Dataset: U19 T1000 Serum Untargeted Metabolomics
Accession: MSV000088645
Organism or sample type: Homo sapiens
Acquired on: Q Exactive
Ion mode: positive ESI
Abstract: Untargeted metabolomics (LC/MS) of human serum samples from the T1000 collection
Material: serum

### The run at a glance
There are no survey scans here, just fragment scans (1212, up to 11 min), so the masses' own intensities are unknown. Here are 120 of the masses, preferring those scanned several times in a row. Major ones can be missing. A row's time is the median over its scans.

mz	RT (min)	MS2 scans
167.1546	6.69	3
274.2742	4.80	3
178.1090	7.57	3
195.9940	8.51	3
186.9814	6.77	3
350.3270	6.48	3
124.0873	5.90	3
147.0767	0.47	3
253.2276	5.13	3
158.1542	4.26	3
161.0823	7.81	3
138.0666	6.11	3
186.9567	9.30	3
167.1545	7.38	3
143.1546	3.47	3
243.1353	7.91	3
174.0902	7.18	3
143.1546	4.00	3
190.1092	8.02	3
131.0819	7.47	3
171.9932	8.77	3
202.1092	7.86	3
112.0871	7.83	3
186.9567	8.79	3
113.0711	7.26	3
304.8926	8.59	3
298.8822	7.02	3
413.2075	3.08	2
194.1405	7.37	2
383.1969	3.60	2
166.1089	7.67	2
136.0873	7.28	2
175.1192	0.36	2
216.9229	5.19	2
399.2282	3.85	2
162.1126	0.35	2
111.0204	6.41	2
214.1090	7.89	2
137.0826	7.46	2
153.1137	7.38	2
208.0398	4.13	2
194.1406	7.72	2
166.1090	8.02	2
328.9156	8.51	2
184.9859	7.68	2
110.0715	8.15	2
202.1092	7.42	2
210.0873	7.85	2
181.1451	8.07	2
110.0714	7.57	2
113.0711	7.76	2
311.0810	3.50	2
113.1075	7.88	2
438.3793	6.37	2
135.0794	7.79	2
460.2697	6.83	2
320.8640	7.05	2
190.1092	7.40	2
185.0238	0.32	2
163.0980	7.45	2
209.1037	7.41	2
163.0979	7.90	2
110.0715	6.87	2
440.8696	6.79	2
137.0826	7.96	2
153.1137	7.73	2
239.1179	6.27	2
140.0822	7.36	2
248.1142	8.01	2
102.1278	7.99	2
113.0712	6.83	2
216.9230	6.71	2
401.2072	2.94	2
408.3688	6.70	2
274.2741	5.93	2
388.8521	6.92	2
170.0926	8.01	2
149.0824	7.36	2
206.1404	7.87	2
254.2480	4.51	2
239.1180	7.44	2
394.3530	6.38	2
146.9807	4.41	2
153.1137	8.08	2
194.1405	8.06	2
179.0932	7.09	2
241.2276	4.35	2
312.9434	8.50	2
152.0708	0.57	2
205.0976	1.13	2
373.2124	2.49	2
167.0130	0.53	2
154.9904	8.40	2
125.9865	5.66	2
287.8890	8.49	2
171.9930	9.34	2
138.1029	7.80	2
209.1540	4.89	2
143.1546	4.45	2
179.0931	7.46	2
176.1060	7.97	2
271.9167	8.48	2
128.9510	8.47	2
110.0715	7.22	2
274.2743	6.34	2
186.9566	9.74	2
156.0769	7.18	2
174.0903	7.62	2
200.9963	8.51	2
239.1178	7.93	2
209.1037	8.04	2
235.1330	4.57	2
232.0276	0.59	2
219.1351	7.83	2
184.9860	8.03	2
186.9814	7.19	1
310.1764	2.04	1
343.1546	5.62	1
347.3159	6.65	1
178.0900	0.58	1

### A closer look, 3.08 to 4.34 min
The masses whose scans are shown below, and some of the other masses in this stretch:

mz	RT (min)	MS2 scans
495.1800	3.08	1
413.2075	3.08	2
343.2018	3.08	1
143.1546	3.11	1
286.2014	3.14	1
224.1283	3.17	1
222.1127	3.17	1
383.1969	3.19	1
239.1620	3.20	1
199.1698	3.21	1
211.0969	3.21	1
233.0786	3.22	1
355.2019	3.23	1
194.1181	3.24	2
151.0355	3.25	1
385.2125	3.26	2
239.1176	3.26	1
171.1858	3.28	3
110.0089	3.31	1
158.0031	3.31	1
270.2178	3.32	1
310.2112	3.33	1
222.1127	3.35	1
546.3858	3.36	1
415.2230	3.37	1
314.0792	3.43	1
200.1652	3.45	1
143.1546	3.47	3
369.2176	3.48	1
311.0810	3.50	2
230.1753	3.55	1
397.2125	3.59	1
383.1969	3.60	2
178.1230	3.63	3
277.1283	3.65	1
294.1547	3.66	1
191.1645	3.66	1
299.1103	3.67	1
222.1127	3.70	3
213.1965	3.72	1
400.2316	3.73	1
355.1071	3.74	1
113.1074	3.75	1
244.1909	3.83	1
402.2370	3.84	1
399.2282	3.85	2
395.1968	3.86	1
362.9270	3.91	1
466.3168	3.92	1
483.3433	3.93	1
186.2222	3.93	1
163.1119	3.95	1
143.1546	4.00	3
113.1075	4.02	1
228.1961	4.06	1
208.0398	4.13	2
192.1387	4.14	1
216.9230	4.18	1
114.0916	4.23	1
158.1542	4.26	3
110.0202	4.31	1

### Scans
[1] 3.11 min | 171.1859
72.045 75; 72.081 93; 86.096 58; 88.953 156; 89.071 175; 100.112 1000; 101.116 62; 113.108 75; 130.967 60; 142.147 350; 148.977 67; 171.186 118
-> Fragment formulas: 100.112 C6H14N+, 72.081 C4H10N+. C10H23N2+; most likely C10H22N2 as [M+H]+. No structure assigned.
Ranked candidates for C10H22N2 [M+H]+:
- N,N,N',N'-tetraethylethene-1,2-diamine, CCN(C=CN(CC)CC)CC: 0.17
- something else: 0.83

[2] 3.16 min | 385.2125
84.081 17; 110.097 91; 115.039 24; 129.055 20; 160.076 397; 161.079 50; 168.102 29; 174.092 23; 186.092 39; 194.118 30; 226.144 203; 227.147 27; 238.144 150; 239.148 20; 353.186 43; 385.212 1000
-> Assigned ions: 238.144 C13H20NO3+, 226.144 C12H20NO3+, 160.076 C10H10NO+, 110.097 C7H12N+. Composition C22H29N2O4+; not identified further.

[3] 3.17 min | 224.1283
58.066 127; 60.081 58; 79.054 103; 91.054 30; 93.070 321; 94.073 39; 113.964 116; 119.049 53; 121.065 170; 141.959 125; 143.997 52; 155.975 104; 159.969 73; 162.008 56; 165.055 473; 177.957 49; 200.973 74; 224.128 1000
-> Peaks explained: 165.055 C9H9O3+, 121.065 C8H9O+, 93.070 C7H9+, 58.066 C3H8N+. Composition C12H18NO3+; not identified further.

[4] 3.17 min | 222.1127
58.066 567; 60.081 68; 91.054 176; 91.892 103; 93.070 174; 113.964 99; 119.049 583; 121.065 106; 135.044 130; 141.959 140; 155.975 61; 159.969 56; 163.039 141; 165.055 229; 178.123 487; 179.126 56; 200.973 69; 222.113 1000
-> Assigned product ions: 178.123 C11H16NO+, 165.055 C9H9O3+, 119.049 C8H7O+, 58.066 C3H8N+. Composition C12H16NO3+; not identified further.

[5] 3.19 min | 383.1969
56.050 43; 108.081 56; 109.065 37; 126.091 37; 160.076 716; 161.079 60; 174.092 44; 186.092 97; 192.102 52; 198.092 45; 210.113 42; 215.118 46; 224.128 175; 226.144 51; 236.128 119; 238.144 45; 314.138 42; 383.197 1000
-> Fragments: 236.128 C13H18NO3+, 224.128 C12H18NO3+, 160.076 C10H10NO+. Tentatively C=CC1CN2CCc3c([nH]c4cccc(O)c34)C2CC1C(=COC)C(=O)OC or a related isomer (C22H26N2O4, [M+H]+). Class: Corynanthean-type alkaloids.
Ranked candidates for C22H26N2O4 [M+H]+:
- C=CC1CN2CCc3c([nH]c4cccc(O)c34)C2CC1C(=COC)C(=O)OC: 0.08
- C=CC1CN2CCc3c([nH]c4cc(O)ccc34)C2CC1C(=COC)C(=O)OC: 0.03
- something else: 0.89

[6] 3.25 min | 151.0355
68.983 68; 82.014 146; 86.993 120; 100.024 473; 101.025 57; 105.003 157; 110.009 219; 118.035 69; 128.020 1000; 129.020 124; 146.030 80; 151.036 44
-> Reads as magnesium adduct ion (MgC5H7N2O2+).

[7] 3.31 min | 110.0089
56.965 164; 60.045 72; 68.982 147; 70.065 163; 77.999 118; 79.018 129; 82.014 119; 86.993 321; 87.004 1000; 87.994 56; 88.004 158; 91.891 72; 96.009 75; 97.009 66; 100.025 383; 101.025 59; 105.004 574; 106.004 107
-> Reads as magnesium adduct ion (MgC3H4NO2+).

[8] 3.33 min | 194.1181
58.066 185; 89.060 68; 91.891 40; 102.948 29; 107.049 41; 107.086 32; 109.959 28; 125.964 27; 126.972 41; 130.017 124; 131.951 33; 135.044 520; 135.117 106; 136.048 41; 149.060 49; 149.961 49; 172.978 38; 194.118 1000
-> Precursor loses C3H9N to 135.044. Fragment formulas: 149.060 C9H9O2+, 135.117 C10H15+, 135.044 C8H7O2+, 107.086 C8H11+, 107.049 C7H7O+, 58.066 C3H8N+. Tentative composition C11H16NO2+.
Ranked candidates:
- (3-carboxyphenyl)methyl-trimethylazanium, C[N+](C)(C)Cc1cccc(C(=O)O)c1 as [M]+: 0.34
- (4-carboxyphenyl)methyl-trimethylazanium, C[N+](C)(C)Cc1ccc(C(=O)O)cc1 as [M]+: 0.12
- 1,3-Benzodioxolylbutanamine, CCC(N)Cc1ccc2c(c1)OCO2 as [M+H]+: 0.05
- something else: 0.49

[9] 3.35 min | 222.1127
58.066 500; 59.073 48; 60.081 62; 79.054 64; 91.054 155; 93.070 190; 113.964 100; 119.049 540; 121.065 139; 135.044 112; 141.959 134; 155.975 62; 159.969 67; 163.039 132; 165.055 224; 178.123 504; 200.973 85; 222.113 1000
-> Assigned ions: 178.123 C11H16NO+, 165.055 C9H9O3+, 119.049 C8H7O+, 58.066 C3H8N+. Composition C12H16NO3+; not identified further.

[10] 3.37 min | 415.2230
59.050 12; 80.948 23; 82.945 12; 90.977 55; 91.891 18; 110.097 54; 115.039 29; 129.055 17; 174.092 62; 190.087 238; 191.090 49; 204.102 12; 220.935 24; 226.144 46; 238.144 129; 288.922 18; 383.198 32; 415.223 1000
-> Fragments: 238.144 C13H20NO3+, 190.087 C11H12NO2+, 174.092 C11H12NO+, 110.097 C7H12N+. C23H31N2O5+; most likely C23H30N2O5 as [M+H]+. No structure assigned.
Ranked candidates for C23H30N2O5 [M+H]+:
- 7-Hydroxymitragynine, CCC1CN2CCC3(O)C(=Nc4cccc(OC)c43)C2CC1C(=COC)C(=O)OC: 0.26
- CCC1CN2CCC3(Nc4cccc(OC)c4C3=O)C2CC1C(=COC)C(=O)OC: 0.12
- CCC1CN2CCC3(O)C(=Nc4cccc(OC)c43)C2CC1C(=CCO)C(=O)OC: 0.05
- CCC1CN2CCC3(C(=O)Nc4cccc(OC)c43)C2CC1C(=COC)C(=O)OC: 0.05
- something else: 0.52

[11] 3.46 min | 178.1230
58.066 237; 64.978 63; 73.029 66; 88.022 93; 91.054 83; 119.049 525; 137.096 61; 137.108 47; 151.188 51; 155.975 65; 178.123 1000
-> Fragments: 137.096 C9H13O+, 119.049 C8H7O+, 91.054 C7H7+, 58.066 C3H8N+. Composition C11H16NO+; not identified further.
Ranked candidates for C11H16NO [M]+:
- trimethyl(phenacyl)azanium, C[N+](C)(C)CC(=O)c1ccccc1: 0.40
- (2-formylphenyl)methyl-trimethylazanium, C[N+](C)(C)Cc1ccccc1C=O: 0.14
- (3-formylphenyl)methyl-trimethylazanium, C[N+](C)(C)Cc1cccc(C=O)c1: 0.10
- (4-formylphenyl)methyl-trimethylazanium, C[N+](C)(C)Cc1ccc(C=O)cc1: 0.03
- something else: 0.33

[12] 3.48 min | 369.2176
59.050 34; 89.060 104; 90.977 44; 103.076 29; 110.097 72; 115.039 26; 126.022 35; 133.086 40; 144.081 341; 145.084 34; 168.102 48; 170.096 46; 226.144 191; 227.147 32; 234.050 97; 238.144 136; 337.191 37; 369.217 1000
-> Peaks explained: 238.144 C13H20NO3+, 226.144 C12H20NO3+, 170.096 C12H12N+, 168.102 C9H14NO2+, 144.081 C10H10N+, 110.097 C7H12N+. C22H29N2O3+; most likely C22H28N2O3 as [M+H]+. No structure assigned.
Ranked candidates for C22H28N2O3 [M+H]+:
- Hirsutine, CCC1CN2CCc3c([nH]c4ccccc34)C2CC1C(=COC)C(=O)OC: 0.14
- COC(=O)C1C(OC)CCC2CN3CCc4c([nH]c5ccccc45)C3CC21: 0.11
- CCOC(=O)C1C(O)CCC2CN3CCc4c([nH]c5ccccc45)C3CC21: 0.07
- something else: 0.68

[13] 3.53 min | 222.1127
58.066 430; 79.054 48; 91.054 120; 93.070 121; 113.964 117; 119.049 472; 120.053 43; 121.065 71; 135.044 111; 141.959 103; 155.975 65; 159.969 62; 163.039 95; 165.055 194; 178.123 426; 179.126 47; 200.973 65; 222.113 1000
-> Assigned product ions: 178.123 C11H16NO+, 165.055 C9H9O3+, 119.049 C8H7O+, 93.070 C7H9+, 91.054 C7H7+, 58.066 C3H8N+. Composition C12H16NO3+; not identified further.

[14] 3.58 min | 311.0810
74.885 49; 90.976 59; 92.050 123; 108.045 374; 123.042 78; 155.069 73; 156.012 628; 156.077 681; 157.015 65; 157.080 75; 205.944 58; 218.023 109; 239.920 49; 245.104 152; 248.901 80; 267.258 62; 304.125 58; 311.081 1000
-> Fragment formulas: 156.077 C6H10N3O2+, 156.012 C6H6NO2S+, 108.045 C6H6NO+. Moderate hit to Sulfadimethoxine, COc1cc(NS(=O)(=O)c2ccc(N)cc2)nc(OC)n1; C12H14N4O4S as [M+H]+. The formula is firmer than the structure. The isomer Sulfadoxine (COc1ncnc(NS(=O)(=O)c2ccc(N)cc2)c1OC) fits about as well.

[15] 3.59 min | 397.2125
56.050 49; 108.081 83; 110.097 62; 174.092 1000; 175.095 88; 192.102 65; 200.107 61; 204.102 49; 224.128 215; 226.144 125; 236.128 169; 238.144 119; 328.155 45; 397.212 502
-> Assigned product ions: 236.128 C13H18NO3+, 224.128 C12H18NO3+, 174.092 C11H12NO+. [M+H]+ of C23H28N2O4; best candidate, uncertain: Paynantheine, C=CC1CN2CCc3c([nH]c4cccc(OC)c34)C2CC1C(=COC)C(=O)OC. Class: Corynanthean-type alkaloids.
Ranked candidates for C23H28N2O4 [M+H]+:
- Paynantheine, C=CC1CN2CCc3c([nH]c4cccc(OC)c34)C2CC1C(=COC)C(=O)OC: 0.53
- something else: 0.47

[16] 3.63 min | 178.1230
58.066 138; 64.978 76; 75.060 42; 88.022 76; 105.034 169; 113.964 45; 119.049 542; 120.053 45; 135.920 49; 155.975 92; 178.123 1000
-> Peaks explained: 119.049 C8H7O+, 105.034 C7H5O+. Composition C11H16NO+; not identified further.
Ranked candidates for C11H16NO [M]+:
- trimethyl(phenacyl)azanium, C[N+](C)(C)CC(=O)c1ccccc1: 0.25
- (2-formylphenyl)methyl-trimethylazanium, C[N+](C)(C)Cc1ccccc1C=O: 0.11
- trimethyl-(4-methylbenzoyl)azanium, Cc1ccc(C(=O)[N+](C)(C)C)cc1: 0.05
- something else: 0.59

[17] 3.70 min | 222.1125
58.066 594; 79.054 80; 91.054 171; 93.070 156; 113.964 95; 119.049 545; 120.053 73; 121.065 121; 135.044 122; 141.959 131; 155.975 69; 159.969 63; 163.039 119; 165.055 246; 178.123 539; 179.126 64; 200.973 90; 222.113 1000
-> Composition C12H16NO3+; not identified further.

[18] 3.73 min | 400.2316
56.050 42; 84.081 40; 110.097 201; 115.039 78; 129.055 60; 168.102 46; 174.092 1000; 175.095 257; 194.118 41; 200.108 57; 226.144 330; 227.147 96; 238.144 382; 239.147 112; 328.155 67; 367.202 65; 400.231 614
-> [M+H]+ of C23H30N2O4, probably Mitragynine, CCC1CN2CCc3c([nH]c4cccc(OC)c34)C2CC1C(=COC)C(=O)OC. What was isolated is the M+1 isotope of that ion.

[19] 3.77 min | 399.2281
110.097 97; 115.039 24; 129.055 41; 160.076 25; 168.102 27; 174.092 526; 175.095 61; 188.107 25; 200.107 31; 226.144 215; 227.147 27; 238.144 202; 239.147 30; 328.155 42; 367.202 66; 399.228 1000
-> Assigned ions: 238.144 C13H20NO3+, 226.144 C12H20NO3+, 174.092 C11H12NO+. Neutral formula C23H30N2O4 ([M+H]+); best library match Mitragynine, SMILES CCC1CN2CCc3c([nH]c4cccc(OC)c34)C2CC1C(=COC)C(=O)OC.

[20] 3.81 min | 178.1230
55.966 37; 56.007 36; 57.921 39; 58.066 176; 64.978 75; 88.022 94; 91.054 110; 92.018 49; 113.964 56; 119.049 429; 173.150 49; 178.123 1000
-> Fragment formulas: 119.049 C8H7O+, 58.066 C3H8N+. Composition C11H16NO+; not identified further.

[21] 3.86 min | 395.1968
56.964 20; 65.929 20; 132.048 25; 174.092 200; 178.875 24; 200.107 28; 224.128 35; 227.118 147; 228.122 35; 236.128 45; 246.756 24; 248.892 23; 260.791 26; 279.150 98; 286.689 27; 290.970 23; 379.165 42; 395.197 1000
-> Peaks explained: 279.150 C18H19N2O+, 227.118 C14H15N2O+, 174.092 C11H12NO+. C23H27N2O4+; most likely C23H26N2O4 as [M+H]+. No structure assigned.

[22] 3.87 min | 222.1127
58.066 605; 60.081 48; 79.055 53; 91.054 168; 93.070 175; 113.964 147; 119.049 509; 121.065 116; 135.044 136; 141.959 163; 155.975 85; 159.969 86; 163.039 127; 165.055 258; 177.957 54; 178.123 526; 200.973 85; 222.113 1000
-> Assigned ions: 178.123 C11H16NO+, 119.049 C8H7O+, 58.066 C3H8N+. Composition C12H16NO3+; not identified further.

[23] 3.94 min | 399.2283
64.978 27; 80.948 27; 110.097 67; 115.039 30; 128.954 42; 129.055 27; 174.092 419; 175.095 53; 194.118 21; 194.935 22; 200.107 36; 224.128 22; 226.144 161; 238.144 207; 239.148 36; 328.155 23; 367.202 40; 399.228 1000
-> Assigned ions: 238.144 C13H20NO3+, 226.144 C12H20NO3+, 174.092 C11H12NO+. Level 3: C23H30N2O4 | [M+H]+ | Mitragynine or isomer | CCC1CN2CCc3c([nH]c4cccc(OC)c34)C2CC1C(=COC)C(=O)OC

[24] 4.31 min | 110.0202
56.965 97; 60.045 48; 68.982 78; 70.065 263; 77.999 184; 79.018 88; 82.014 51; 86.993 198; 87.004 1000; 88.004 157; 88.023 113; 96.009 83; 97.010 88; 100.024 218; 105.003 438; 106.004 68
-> Likely inorganic or metal-containing ion.

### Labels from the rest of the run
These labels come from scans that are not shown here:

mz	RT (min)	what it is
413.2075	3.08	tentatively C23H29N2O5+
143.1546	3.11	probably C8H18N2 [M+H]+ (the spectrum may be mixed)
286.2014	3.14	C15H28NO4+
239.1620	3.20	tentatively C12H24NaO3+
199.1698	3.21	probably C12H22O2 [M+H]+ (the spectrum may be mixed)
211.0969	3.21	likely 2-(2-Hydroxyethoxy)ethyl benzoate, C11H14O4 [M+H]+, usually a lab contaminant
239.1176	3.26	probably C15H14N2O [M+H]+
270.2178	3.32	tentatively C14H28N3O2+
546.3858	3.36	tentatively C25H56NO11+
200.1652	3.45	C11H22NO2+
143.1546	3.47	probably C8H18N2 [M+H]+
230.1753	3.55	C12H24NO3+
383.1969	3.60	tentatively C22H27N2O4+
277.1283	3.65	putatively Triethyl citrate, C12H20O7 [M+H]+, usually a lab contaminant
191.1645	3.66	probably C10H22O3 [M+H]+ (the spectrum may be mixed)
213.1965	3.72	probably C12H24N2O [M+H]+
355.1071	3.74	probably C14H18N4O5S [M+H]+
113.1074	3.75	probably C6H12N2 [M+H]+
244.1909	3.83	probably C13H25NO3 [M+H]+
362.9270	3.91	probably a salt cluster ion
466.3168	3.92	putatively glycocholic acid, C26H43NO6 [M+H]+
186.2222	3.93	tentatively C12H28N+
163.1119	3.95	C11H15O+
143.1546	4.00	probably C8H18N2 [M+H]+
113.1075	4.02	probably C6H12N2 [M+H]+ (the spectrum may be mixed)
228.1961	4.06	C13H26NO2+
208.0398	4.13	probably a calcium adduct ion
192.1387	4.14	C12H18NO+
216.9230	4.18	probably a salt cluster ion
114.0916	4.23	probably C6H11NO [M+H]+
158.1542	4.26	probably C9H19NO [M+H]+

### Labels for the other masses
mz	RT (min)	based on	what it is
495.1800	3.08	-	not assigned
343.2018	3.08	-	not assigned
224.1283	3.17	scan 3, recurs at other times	C12H18NO3+ (perhaps background, or a peak's tail)
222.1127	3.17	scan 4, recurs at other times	C12H16NO3+ (perhaps background, or a peak's tail)
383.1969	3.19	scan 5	tentatively C=CC1CN2CCc3c([nH]c4cccc(O)c34)C2CC1C(=COC)C(=O)OC or an isomer, C22H26N2O4 [M+H]+
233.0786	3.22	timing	probably [M+Na]+ of the molecule that gives 211.0969 (likely 2-(2-Hydroxyethoxy)ethyl benzoate), usually a lab contaminant
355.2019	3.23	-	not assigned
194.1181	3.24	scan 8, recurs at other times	tentatively C11H16NO2+ (perhaps background, or a peak's tail)
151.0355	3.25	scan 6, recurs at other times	probably a magnesium adduct ion (perhaps background, or a peak's tail)
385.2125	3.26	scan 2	C22H29N2O4+
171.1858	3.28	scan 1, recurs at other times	probably C10H22N2 [M+H]+ (perhaps background, or a peak's tail)
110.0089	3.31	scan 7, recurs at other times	probably a magnesium adduct ion (perhaps background, or a peak's tail)
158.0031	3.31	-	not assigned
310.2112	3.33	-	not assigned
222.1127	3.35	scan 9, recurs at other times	C12H16NO3+ (perhaps background, or a peak's tail)
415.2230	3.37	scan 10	probably C23H30N2O5 [M+H]+
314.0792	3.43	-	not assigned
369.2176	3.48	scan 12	probably C22H28N2O3 [M+H]+
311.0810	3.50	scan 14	tentatively Sulfadimethoxine or an isomer, C12H14N4O4S [M+H]+, often an added standard
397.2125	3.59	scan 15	tentatively Paynantheine, C23H28N2O4 [M+H]+
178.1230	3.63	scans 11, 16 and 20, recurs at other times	C11H16NO+ (perhaps background, or a peak's tail)
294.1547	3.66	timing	probably [M+NH4]+ of the molecule that gives 277.1283 (putatively Triethyl citrate), usually a lab contaminant
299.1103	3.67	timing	probably [M+Na]+ of the molecule that gives 277.1283 (putatively Triethyl citrate), usually a lab contaminant
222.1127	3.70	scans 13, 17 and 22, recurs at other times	C12H16NO3+ (perhaps background, or a peak's tail)
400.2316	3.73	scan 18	perhaps an isotope peak of C23H31N2O4+
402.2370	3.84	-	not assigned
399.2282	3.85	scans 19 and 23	putatively Mitragynine, C23H30N2O4 [M+H]+
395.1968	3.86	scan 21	probably C23H26N2O4 [M+H]+
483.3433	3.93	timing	probably [M+NH4]+ of the molecule that gives 466.3168 (putatively glycocholic acid)
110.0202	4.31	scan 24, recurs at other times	probably an inorganic or metal-containing ion (perhaps background, or a peak's tail)

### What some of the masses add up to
- At 3.21 min, 2 masses probably come from one molecule, likely 2-(2-Hydroxyethoxy)ethyl benzoate (C11H14O4), usually a lab contaminant: 211.0969 [M+H]+ and 233.0786 [M+Na]+.
- At 3.65 min, 3 masses probably come from one molecule, putatively Triethyl citrate (C12H20O7), usually a lab contaminant: 277.1283 [M+H]+, 299.1103 [M+Na]+ and 294.1547 [M+NH4]+.
- At 3.92 min, 2 masses probably come from one molecule, putatively glycocholic acid (C26H43NO6): 466.3168 [M+H]+ and 483.3433 [M+NH4]+.